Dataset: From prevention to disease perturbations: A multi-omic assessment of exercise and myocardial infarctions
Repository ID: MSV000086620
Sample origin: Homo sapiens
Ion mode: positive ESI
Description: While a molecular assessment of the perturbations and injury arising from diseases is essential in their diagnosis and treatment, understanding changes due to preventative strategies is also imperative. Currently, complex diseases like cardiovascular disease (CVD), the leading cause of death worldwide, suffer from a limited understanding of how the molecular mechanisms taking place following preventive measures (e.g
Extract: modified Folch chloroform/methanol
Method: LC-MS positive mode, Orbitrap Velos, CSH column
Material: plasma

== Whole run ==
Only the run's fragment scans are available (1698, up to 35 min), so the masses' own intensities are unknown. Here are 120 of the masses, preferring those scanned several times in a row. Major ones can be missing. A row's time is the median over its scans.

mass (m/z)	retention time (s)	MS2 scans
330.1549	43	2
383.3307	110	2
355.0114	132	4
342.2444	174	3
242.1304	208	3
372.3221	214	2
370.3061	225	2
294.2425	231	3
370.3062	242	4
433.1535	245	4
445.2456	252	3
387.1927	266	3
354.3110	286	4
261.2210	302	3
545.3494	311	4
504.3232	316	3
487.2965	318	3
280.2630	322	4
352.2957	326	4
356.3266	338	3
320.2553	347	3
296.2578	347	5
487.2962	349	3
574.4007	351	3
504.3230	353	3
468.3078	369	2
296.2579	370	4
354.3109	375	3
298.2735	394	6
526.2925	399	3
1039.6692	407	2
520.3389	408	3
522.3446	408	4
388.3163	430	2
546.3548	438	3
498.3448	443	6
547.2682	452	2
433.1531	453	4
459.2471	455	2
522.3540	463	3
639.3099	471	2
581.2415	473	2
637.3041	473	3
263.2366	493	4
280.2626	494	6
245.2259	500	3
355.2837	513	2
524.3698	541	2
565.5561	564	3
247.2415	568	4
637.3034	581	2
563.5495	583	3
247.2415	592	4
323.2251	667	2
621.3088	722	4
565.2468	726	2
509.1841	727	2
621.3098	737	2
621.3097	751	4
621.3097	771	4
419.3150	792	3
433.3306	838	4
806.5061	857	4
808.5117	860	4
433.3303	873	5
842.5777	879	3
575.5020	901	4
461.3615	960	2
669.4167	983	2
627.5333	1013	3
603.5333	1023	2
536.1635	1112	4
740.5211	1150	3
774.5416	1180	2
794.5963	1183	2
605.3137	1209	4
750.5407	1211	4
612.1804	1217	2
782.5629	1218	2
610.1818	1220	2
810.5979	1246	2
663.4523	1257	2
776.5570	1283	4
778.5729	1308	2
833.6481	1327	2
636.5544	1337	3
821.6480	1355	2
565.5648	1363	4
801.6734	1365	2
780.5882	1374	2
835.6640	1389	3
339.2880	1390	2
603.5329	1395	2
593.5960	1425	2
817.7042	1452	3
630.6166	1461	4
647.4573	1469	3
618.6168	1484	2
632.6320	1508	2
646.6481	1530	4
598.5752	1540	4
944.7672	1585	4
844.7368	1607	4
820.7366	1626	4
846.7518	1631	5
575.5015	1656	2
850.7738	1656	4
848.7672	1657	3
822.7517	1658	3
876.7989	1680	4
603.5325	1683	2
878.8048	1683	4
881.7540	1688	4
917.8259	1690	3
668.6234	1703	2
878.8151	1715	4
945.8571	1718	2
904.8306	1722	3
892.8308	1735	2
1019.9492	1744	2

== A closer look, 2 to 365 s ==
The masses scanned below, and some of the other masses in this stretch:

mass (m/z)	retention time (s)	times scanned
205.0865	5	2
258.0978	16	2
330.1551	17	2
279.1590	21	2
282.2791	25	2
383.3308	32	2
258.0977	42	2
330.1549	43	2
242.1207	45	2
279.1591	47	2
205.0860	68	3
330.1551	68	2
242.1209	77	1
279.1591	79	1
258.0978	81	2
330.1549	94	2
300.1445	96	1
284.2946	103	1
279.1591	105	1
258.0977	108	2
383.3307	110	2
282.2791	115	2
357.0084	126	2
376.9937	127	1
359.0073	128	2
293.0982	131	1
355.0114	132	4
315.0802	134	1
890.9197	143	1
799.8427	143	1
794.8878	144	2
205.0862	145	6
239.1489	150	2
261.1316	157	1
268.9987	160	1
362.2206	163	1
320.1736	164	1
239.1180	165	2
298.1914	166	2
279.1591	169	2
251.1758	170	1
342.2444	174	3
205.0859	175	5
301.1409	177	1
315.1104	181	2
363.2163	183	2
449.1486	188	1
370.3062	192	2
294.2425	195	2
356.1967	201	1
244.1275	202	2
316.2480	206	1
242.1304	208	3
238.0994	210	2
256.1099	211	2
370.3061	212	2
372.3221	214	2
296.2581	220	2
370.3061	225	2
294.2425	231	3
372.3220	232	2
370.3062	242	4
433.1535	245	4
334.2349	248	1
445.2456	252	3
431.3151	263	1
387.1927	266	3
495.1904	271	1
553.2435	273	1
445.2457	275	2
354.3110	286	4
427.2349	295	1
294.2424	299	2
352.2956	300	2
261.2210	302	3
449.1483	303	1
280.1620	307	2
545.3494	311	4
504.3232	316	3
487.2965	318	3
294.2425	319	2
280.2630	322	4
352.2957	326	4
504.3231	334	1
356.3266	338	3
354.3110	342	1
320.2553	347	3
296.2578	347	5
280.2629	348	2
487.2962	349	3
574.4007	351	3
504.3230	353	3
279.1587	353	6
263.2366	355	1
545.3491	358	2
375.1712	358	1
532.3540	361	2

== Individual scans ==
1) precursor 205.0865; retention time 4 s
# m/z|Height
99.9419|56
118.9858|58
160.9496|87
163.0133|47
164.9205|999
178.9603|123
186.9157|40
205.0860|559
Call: Reads as inorganic or metal-containing ion. This scan alone may not settle the call. Estimated probability 0.76.

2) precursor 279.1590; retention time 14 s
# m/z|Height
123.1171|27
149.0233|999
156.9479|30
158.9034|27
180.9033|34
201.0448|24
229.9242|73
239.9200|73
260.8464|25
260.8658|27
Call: Ion C16H23O4+, likely [M+H]+ of C16H22O4; structure open. Estimated probability 0.78. Class: Benzene and substituted derivatives. This scan alone may not settle the call.
Peak formulas, by exact mass:
  149.0233 = C8H5O3+

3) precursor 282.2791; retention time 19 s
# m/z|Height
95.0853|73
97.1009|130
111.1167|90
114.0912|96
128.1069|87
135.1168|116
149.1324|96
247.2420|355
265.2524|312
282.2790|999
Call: Tentatively the lipid FA 18:1 amide (C18H35NO, [M+H]+). Estimated probability 0.61.
Peak formulas, by exact mass:
  95.0853 = C7H11+
  97.1009 = C7H13+
  111.1167 = C8H15+
  114.0912 = C6H12NO+
  128.1069 = C7H14NO+
  135.1168 = C10H15+
  149.1324 = C11H17+
  247.2420 = C18H31+ (loss of H2O + NH3)
  265.2524 = C18H33O+ (loss of NH3)
  282.2790 = C18H36NO+ precursor

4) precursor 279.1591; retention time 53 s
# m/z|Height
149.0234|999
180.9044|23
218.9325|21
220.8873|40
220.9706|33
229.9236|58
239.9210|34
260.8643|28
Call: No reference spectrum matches. Ranked ion formulas (unconfirmed): C16H23O4+, score 0.08.

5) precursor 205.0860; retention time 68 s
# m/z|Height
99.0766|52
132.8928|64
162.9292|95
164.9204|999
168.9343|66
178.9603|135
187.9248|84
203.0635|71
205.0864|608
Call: Reads as inorganic or metal-containing ion. Estimated probability 0.80.

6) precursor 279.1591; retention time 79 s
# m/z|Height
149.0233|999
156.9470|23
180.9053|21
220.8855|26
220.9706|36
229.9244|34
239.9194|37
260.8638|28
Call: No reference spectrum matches. Ranked ion formulas (unconfirmed): C16H23O4+, score 0.24.

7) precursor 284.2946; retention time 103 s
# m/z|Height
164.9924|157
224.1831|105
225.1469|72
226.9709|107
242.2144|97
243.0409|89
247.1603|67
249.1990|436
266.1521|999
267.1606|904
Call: Tentative composition C18H38NO+. Some main peaks are unassigned, so the spectrum may be mixed.

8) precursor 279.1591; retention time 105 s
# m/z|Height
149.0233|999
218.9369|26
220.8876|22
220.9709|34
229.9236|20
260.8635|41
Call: Ion C16H23O4+, likely [M+H]+ of C16H22O4; structure open. Estimated probability 0.91. Class: Benzene and substituted derivatives.
Peak formulas, by exact mass:
  149.0233 = C8H5O3+

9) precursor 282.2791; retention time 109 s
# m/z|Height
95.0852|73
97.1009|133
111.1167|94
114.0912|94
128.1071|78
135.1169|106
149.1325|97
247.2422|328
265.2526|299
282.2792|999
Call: Tentatively the lipid FA 18:1 amide (C18H35NO, [M+H]+). Estimated probability 0.61.
Peak formulas, by exact mass:
  95.0852 = C7H11+
  97.1009 = C7H13+
  111.1167 = C8H15+
  114.0912 = C6H12NO+
  128.1071 = C7H14NO+
  135.1169 = C10H15+
  149.1325 = C11H17+
  247.2422 = C18H31+ (loss of H2O + NH3)
  265.2526 = C18H33O+ (loss of NH3)
  282.2792 = C18H36NO+ precursor

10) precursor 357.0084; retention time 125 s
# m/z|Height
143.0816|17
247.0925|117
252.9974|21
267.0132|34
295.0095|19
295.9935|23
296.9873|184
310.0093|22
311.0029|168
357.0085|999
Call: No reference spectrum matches. No confident formula. Mass differences fit CH2O2 to 311.0029, C2H4O2 to 296.9873. Small ions: 143.0816 C6H11N2O2+.

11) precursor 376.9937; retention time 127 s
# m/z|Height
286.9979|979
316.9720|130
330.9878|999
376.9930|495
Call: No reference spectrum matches. Ranked ion formulas (unconfirmed): C13H11Cl2N2O7+, score 0.37.

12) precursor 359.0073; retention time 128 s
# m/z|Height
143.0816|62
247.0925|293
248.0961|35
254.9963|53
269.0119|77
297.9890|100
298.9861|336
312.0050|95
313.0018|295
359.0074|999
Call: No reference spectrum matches. No confident formula. Mass differences fit CH2O2 to 313.0018, C2H4O2 to 298.9861. Small ions: 143.0816 C6H11N2O2+.

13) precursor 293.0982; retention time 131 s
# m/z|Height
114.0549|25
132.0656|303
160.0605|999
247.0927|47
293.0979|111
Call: [M+H]+ of C10H16N2O8: EDTA, O=C(O)CN(CCN(CC(=O)O)CC(=O)O)CC(=O)O. Estimated probability 0.94.
Peak formulas, by exact mass:
  132.0656 = C5H10NO3+
  160.0605 = C6H10NO4+
  247.0927 = C9H15N2O6+ (loss of CH2O2)
  293.0979 = C10H17N2O8+ precursor
Ranked candidates for C10H16N2O8 [M+H]+:
  EDTA, O=C(O)CN(CCN(CC(=O)O)CC(=O)O)CC(=O)O: 0.94
  something else: 0.06

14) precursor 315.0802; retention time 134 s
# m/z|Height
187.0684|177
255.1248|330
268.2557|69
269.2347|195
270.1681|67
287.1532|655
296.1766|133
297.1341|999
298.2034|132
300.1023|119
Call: Appears at about the same time as scan 13, and the two masses fit one molecule, C10H16N2O8, as [M+H]+ there and [M+Na]+ here. So this ion is probably C10H16N2NaO8+.

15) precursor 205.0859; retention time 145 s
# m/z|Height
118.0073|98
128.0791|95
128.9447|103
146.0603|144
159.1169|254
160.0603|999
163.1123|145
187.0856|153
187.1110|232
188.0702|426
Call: Tentative composition C12H13O3+. This scan alone may not settle the call.

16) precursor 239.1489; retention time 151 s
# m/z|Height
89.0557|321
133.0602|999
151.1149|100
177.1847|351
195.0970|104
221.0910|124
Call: Composition C10H23O6+; not identified further. This scan alone may not settle the call. Some main peaks are unassigned, so the spectrum may be mixed.

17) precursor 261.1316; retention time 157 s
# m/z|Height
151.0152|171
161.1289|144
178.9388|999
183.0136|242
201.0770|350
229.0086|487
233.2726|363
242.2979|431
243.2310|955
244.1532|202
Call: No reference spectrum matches. No confident formula.

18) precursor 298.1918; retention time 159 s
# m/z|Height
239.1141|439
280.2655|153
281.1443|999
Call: Tentative composition C18H24N3O+. This scan alone may not settle the call. Some main peaks are unassigned, so the spectrum may be mixed.

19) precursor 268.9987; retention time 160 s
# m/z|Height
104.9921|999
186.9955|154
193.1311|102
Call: Likely salt cluster ion: C6H9O6Na4+. This scan alone may not settle the call. Estimated probability 0.94.

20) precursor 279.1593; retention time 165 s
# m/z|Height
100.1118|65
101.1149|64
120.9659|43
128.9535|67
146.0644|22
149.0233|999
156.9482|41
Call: Tentative composition C16H23O4+. This scan alone may not settle the call. Estimated probability 0.86.
Peak formulas, by exact mass:
  149.0233 = C8H5O3+
Ranked candidates for C16H22O4 [M+H]+:
  Dibutyl phthalate, CCCCOC(=O)c1ccccc1C(=O)OCCCC: 0.22
  Octyl hydrogen phthalate, CCCCCCCCOC(=O)c1ccccc1C(=O)O: 0.04
  Diisobutyl phthalate, CC(C)COC(=O)c1ccccc1C(=O)OCC(C)C: 0.03
  something else: 0.71

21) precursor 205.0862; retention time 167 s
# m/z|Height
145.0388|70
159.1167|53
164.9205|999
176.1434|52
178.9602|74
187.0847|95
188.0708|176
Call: Tentative composition C12H13O3+. This scan alone may not settle the call.

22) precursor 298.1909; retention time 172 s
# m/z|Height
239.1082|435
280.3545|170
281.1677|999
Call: Composition C18H24N3O+; not identified further. This scan alone may not settle the call.

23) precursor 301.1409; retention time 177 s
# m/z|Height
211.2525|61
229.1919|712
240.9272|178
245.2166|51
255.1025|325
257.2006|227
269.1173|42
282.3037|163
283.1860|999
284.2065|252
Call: Composition C16H22NaO4+; not identified further. This ion alone may not settle the call.

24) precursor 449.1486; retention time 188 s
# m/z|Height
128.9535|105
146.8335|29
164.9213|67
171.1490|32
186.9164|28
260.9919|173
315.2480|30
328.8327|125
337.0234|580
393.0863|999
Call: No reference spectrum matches. Ranked ion formulas (unconfirmed): C20H25N4O6S+, score 0.10. Mass differences fit C4H8 to 393.0863.

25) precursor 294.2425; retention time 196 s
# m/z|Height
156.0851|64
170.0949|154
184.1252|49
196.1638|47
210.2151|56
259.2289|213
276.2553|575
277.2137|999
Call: Tentative composition C18H32NO2+.

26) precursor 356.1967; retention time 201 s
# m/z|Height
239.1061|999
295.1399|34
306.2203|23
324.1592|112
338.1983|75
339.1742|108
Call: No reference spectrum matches. Ranked ion formulas (unconfirmed): C20H26N3O3+, score 0.22.

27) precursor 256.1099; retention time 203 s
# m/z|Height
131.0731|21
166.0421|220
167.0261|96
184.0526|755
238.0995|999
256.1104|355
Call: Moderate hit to Radafaxine, CC1NC(C)(C)COC1(O)c1cccc(Cl)c1; C13H18ClNO2 as [M+H]+. The formula is firmer than the structure. Could also be hydroxybupropion (CC(NC(C)(C)CO)C(=O)c1cccc(Cl)c1).
Peak formulas, by exact mass:
  166.0421 = C9H9ClN+ (loss of C4H10O2)
  167.0261 = C9H8ClO+ (loss of C4H11NO)
  184.0526 = C9H11ClNO+ (loss of C4H8O)
  238.0995 = C13H17ClNO+ (loss of H2O)
  256.1104 = C13H19ClNO2+ precursor

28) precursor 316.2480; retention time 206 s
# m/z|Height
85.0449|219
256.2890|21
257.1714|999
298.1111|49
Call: Tentative composition C17H34NO4+. Some main peaks are unassigned, so the spectrum may be mixed.

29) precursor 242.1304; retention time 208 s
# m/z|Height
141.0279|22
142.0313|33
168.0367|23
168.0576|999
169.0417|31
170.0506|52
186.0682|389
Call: [M+H]+ of C13H20ClNO: threo-Dihydrobupropion, CC(NC(C)(C)C)C(O)c1cccc(Cl)c1. Estimated probability 0.94. Class: Benzene and substituted derivatives.
Peak formulas, by exact mass:
  168.0576 = C9H11ClN+ (loss of C4H10O)
  186.0682 = C9H13ClNO+ (loss of C4H8)
Ranked candidates for C13H20ClNO [M+H]+:
  threo-Dihydrobupropion, CC(NC(C)(C)C)C(O)c1cccc(Cl)c1: 0.94
  something else: 0.06

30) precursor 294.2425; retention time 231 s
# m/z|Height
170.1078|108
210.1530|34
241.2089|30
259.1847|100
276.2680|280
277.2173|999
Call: Tentative composition C18H32NO2+.

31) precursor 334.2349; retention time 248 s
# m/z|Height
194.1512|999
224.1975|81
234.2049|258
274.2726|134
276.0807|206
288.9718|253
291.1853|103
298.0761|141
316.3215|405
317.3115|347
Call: Composition C18H33NNaO3+; not identified further. This ion alone may not settle the call.

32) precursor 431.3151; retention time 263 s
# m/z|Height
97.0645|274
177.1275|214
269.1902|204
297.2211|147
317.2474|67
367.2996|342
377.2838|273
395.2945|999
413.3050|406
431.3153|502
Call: Level 3: C27H42O4 | [M+H]+ | CC(CCCC(C)C1CCC2C3C(O)CC4=CC(=O)CCC4(C)C3CCC12C)C(=O)O or isomer. Class: Lipids and lipid-like molecules / Steroids and steroid derivatives.
Peak formulas, by exact mass:
  97.0645 = C6H9O+
  177.1275 = C12H17O+
  269.1902 = C19H25O+
  297.2211 = C21H29O+
  317.2474 = C21H33O2+
  367.2996 = C26H39O+ (loss of CH2O2 + H2O)
  377.2838 = C27H37O+ (loss of 3 H2O)
  395.2945 = C27H39O2+ (loss of 2 H2O)
  413.3050 = C27H41O3+ (loss of H2O)
  431.3153 = C27H43O4+ precursor

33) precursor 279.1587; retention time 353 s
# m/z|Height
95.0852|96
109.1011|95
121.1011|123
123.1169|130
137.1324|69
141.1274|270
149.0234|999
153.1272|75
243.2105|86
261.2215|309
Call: Ion C16H23O4+, likely [M+H]+ of C16H22O4; structure open. Estimated probability 0.94. Class: Benzene and substituted derivatives.
Peak formulas, by exact mass:
  95.0852 = C7H11+
  109.1011 = C8H13+
  121.1011 = C9H13+
  123.1169 = C9H15+
  137.1324 = C10H17+
  141.1274 = C9H17O+
  149.0234 = C8H5O3+
  153.1272 = C10H17O+

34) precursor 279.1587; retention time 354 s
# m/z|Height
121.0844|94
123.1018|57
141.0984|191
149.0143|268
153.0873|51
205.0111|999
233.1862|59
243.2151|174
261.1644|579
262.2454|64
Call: Composition C16H23O4+; not identified further. This scan alone may not settle the call. Some main peaks are unassigned, so the spectrum may be mixed.

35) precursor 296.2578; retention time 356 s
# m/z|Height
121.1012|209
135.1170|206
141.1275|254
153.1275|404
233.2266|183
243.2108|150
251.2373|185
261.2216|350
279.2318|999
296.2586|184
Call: Composition C18H34NO2+; not identified further. Estimated probability 0.98.
Peak formulas, by exact mass:
  121.1012 = C9H13+
  135.1170 = C10H15+
  141.1275 = C9H17O+
  153.1275 = C10H17O+
  233.2266 = C17H29+ (loss of CH5NO2)
  243.2108 = C18H27+ (loss of 2 H2O + NH3)
  251.2373 = C17H31O+ (loss of CH3NO)
  261.2216 = C18H29O+ (loss of H2O + NH3)
  279.2318 = C18H31O2+ (loss of NH3)
  296.2586 = C18H34NO2+ precursor

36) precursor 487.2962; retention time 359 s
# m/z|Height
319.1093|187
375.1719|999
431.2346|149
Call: Tentatively CC(C)(C)c1cc2c(c(C(C)(C)C)c1)OP(=O)(O)Oc1c(cc(C(C)(C)C)cc1C(C)(C)C)C2 (C29H43O4P, [M+H]+). Estimated probability 0.54. Class: Organic phosphoric acids and derivatives.
Peak formulas, by exact mass:
  319.1093 = C17H20O4P+
  375.1719 = C21H28O4P+
  431.2346 = C25H36O4P+ (loss of C4H8)
Ranked candidates for C29H43O4P [M+H]+:
  CC(C)(C)c1cc2c(c(C(C)(C)C)c1)OP(=O)(O)Oc1c(cc(C(C)(C)C)cc1C(C)(C)C)C2: 0.54
  CC(C)(C)c1ccc2c(C(C)(C)C)c1Cc1c(C(C)(C)C)ccc(c1C(C)(C)C)OP(=O)(O)O2: 0.04
  COP1(=O)Oc2c(cc(C(C)(C)C)cc2C(C)(C)C)-c2cc(C(C)(C)C)cc(C(C)(C)C)c2O1: 0.04
  CC(C)(C)c1cc2c(c(C(C)(C)C)c1)Cc1c(cc(C(C)(C)C)cc1C(C)(C)C)OP(=O)(O)O2: 0.04
  something else: 0.34

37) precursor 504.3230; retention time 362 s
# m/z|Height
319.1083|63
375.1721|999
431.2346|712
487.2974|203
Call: Appears at about the same time as scan 36, and together they fit one molecule, C29H43O4P, as [M+H]+ there and [M+NH4]+ here. That would make the ion C29H47NO4P+.
Peak formulas, by exact mass:
  319.1083 = C17H20O4P+
  375.1721 = C21H28O4P+
  431.2346 = C25H36O4P+ (loss of C4H11N)
  487.2974 = C29H44O4P+ (loss of NH3)
Ranked candidates for C29H43O4P [M+NH4]+:
  CC(C)(C)c1cc2c(c(C(C)(C)C)c1)OP(=O)(O)Oc1c(cc(C(C)(C)C)cc1C(C)(C)C)C2: 0.47
  something else: 0.53

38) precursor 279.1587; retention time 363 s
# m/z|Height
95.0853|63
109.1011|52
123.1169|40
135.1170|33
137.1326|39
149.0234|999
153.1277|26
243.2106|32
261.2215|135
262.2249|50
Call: Ion C16H23O4+, likely [M+H]+ of C16H22O4; structure open. Estimated probability 0.95. Class: Benzene and substituted derivatives.
Peak formulas, by exact mass:
  95.0853 = C7H11+
  109.1011 = C8H13+
  149.0234 = C8H5O3+

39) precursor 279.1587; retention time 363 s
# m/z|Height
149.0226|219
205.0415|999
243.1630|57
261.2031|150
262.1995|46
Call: Composition C16H23O4+; not identified further. This scan alone may not settle the call. Some main peaks are unassigned, so the spectrum may be mixed.

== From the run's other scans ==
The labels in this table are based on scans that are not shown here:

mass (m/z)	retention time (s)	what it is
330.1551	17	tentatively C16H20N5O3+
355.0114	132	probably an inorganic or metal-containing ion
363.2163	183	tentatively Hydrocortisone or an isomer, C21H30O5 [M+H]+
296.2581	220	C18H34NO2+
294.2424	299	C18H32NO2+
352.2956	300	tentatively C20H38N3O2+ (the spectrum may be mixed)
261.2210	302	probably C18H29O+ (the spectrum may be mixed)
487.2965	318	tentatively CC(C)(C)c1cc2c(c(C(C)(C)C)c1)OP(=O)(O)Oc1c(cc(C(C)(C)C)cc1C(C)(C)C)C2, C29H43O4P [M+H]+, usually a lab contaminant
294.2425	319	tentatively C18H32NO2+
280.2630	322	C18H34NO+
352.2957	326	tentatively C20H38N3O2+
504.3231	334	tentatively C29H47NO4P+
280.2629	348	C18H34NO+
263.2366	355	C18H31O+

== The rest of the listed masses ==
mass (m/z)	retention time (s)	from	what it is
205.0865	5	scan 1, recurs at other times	probably an inorganic or metal-containing ion (perhaps background, or a peak's tail)
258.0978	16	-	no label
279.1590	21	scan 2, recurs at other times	probably C16H22O4 [M+H]+ (perhaps background, or a peak's tail)
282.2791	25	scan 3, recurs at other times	tentatively FA 18:1 amide, C18H35NO [M+H]+, usually a lab contaminant (perhaps background, or a peak's tail)
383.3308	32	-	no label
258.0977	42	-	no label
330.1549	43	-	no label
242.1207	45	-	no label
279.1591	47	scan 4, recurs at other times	no label (perhaps background, or a peak's tail)
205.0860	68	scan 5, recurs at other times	probably an inorganic or metal-containing ion (perhaps background, or a peak's tail)
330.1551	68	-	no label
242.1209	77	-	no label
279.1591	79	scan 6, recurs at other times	no label (perhaps background, or a peak's tail)
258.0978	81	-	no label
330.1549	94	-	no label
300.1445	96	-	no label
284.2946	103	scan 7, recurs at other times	tentatively C18H38NO+ (the spectrum may be mixed) (perhaps background, or a peak's tail)
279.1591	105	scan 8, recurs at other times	probably C16H22O4 [M+H]+ (perhaps background, or a peak's tail)
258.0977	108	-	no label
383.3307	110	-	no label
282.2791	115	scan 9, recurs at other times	tentatively FA 18:1 amide, C18H35NO [M+H]+, usually a lab contaminant (perhaps background, or a peak's tail)
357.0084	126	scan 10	no label
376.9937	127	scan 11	no label
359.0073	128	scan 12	no label
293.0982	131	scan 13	EDTA, C10H16N2O8 [M+H]+, usually a lab contaminant
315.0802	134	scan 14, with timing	probably [M+Na]+ of the molecule that gives 293.0982 (EDTA), usually a lab contaminant
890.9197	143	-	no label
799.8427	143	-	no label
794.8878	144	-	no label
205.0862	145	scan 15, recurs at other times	tentatively C12H13O3+ (perhaps background, or a peak's tail)
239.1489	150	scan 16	probably C10H23O6+ (the spectrum may be mixed)
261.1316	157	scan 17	no label
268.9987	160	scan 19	probably a salt cluster ion
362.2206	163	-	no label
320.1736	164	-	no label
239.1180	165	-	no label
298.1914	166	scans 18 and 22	tentatively C18H24N3O+ (the spectrum may be mixed)
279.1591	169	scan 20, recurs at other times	tentatively C16H23O4+ (perhaps background, or a peak's tail)
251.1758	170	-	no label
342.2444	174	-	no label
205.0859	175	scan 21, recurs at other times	tentatively C12H13O3+ (perhaps background, or a peak's tail)
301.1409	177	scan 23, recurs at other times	probably C16H22NaO4+ (perhaps background, or a peak's tail)
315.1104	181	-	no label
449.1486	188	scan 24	no label
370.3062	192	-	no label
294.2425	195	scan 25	tentatively C18H32NO2+
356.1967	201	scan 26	no label
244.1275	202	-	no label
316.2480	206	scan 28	tentatively C17H34NO4+ (the spectrum may be mixed)
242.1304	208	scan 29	threo-Dihydrobupropion, C13H20ClNO [M+H]+
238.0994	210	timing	probably [M+H-H2O]+ of the molecule that gives 256.1099 (tentatively Radafaxine or an isomer)
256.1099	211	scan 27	tentatively Radafaxine or an isomer, C13H18ClNO2 [M+H]+
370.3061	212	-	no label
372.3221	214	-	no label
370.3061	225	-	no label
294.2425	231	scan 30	tentatively C18H32NO2+
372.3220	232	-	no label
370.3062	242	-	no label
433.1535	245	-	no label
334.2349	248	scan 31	probably C18H33NNaO3+
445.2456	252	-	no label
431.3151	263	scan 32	tentatively CC(CCCC(C)C1CCC2C3C(O)CC4=CC(=O)CCC4(C)C3CCC12C)C(=O)O or an isomer, C27H42O4 [M+H]+
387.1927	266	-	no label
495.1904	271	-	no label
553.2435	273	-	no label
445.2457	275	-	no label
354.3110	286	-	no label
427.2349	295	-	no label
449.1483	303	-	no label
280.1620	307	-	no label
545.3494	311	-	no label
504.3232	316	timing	probably [M+NH4]+ of the molecule that gives 487.2965 (C29H43O4P), usually a lab contaminant
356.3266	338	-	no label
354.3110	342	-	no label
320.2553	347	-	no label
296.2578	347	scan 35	C18H34NO2+
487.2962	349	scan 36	tentatively CC(C)(C)c1cc2c(c(C(C)(C)C)c1)OP(=O)(O)Oc1c(cc(C(C)(C)C)cc1C(C)(C)C)C2, C29H43O4P [M+H]+, usually a lab contaminant
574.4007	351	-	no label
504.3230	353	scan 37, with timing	probably [M+NH4]+ of the molecule that gives 487.2962 (C29H43O4P), usually a lab contaminant
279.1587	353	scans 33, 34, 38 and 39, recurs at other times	probably C16H22O4 [M+H]+ (perhaps background, or a peak's tail)
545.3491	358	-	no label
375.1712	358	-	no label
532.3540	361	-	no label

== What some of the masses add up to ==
- At 131 s, 2 masses probably come from one molecule, EDTA (C10H16N2O8), usually a lab contaminant: 293.0982 [M+H]+ and 315.0802 [M+Na]+.
- At 211 s, 2 masses probably come from one molecule, tentatively Radafaxine or an isomer (C13H18ClNO2): 256.1099 [M+H]+ and 238.0994 [M+H-H2O]+.
- At 318 s, 2 masses probably come from one molecule, tentatively CC(C)(C)c1cc2c(c(C(C)(C)C)c1)OP(=O)(O)Oc1c(cc(C(C)(C)C)cc1C(C)(C)C)C2 (C29H43O4P), usually a lab contaminant: 487.2965 [M+H]+ and 504.3232 [M+NH4]+.
- At 349 s, 2 masses probably come from one molecule, tentatively CC(C)(C)c1cc2c(c(C(C)(C)C)c1)OP(=O)(O)Oc1c(cc(C(C)(C)C)cc1C(C)(C)C)C2 (C29H43O4P), usually a lab contaminant: 487.2962 [M+H]+ and 504.3230 [M+NH4]+.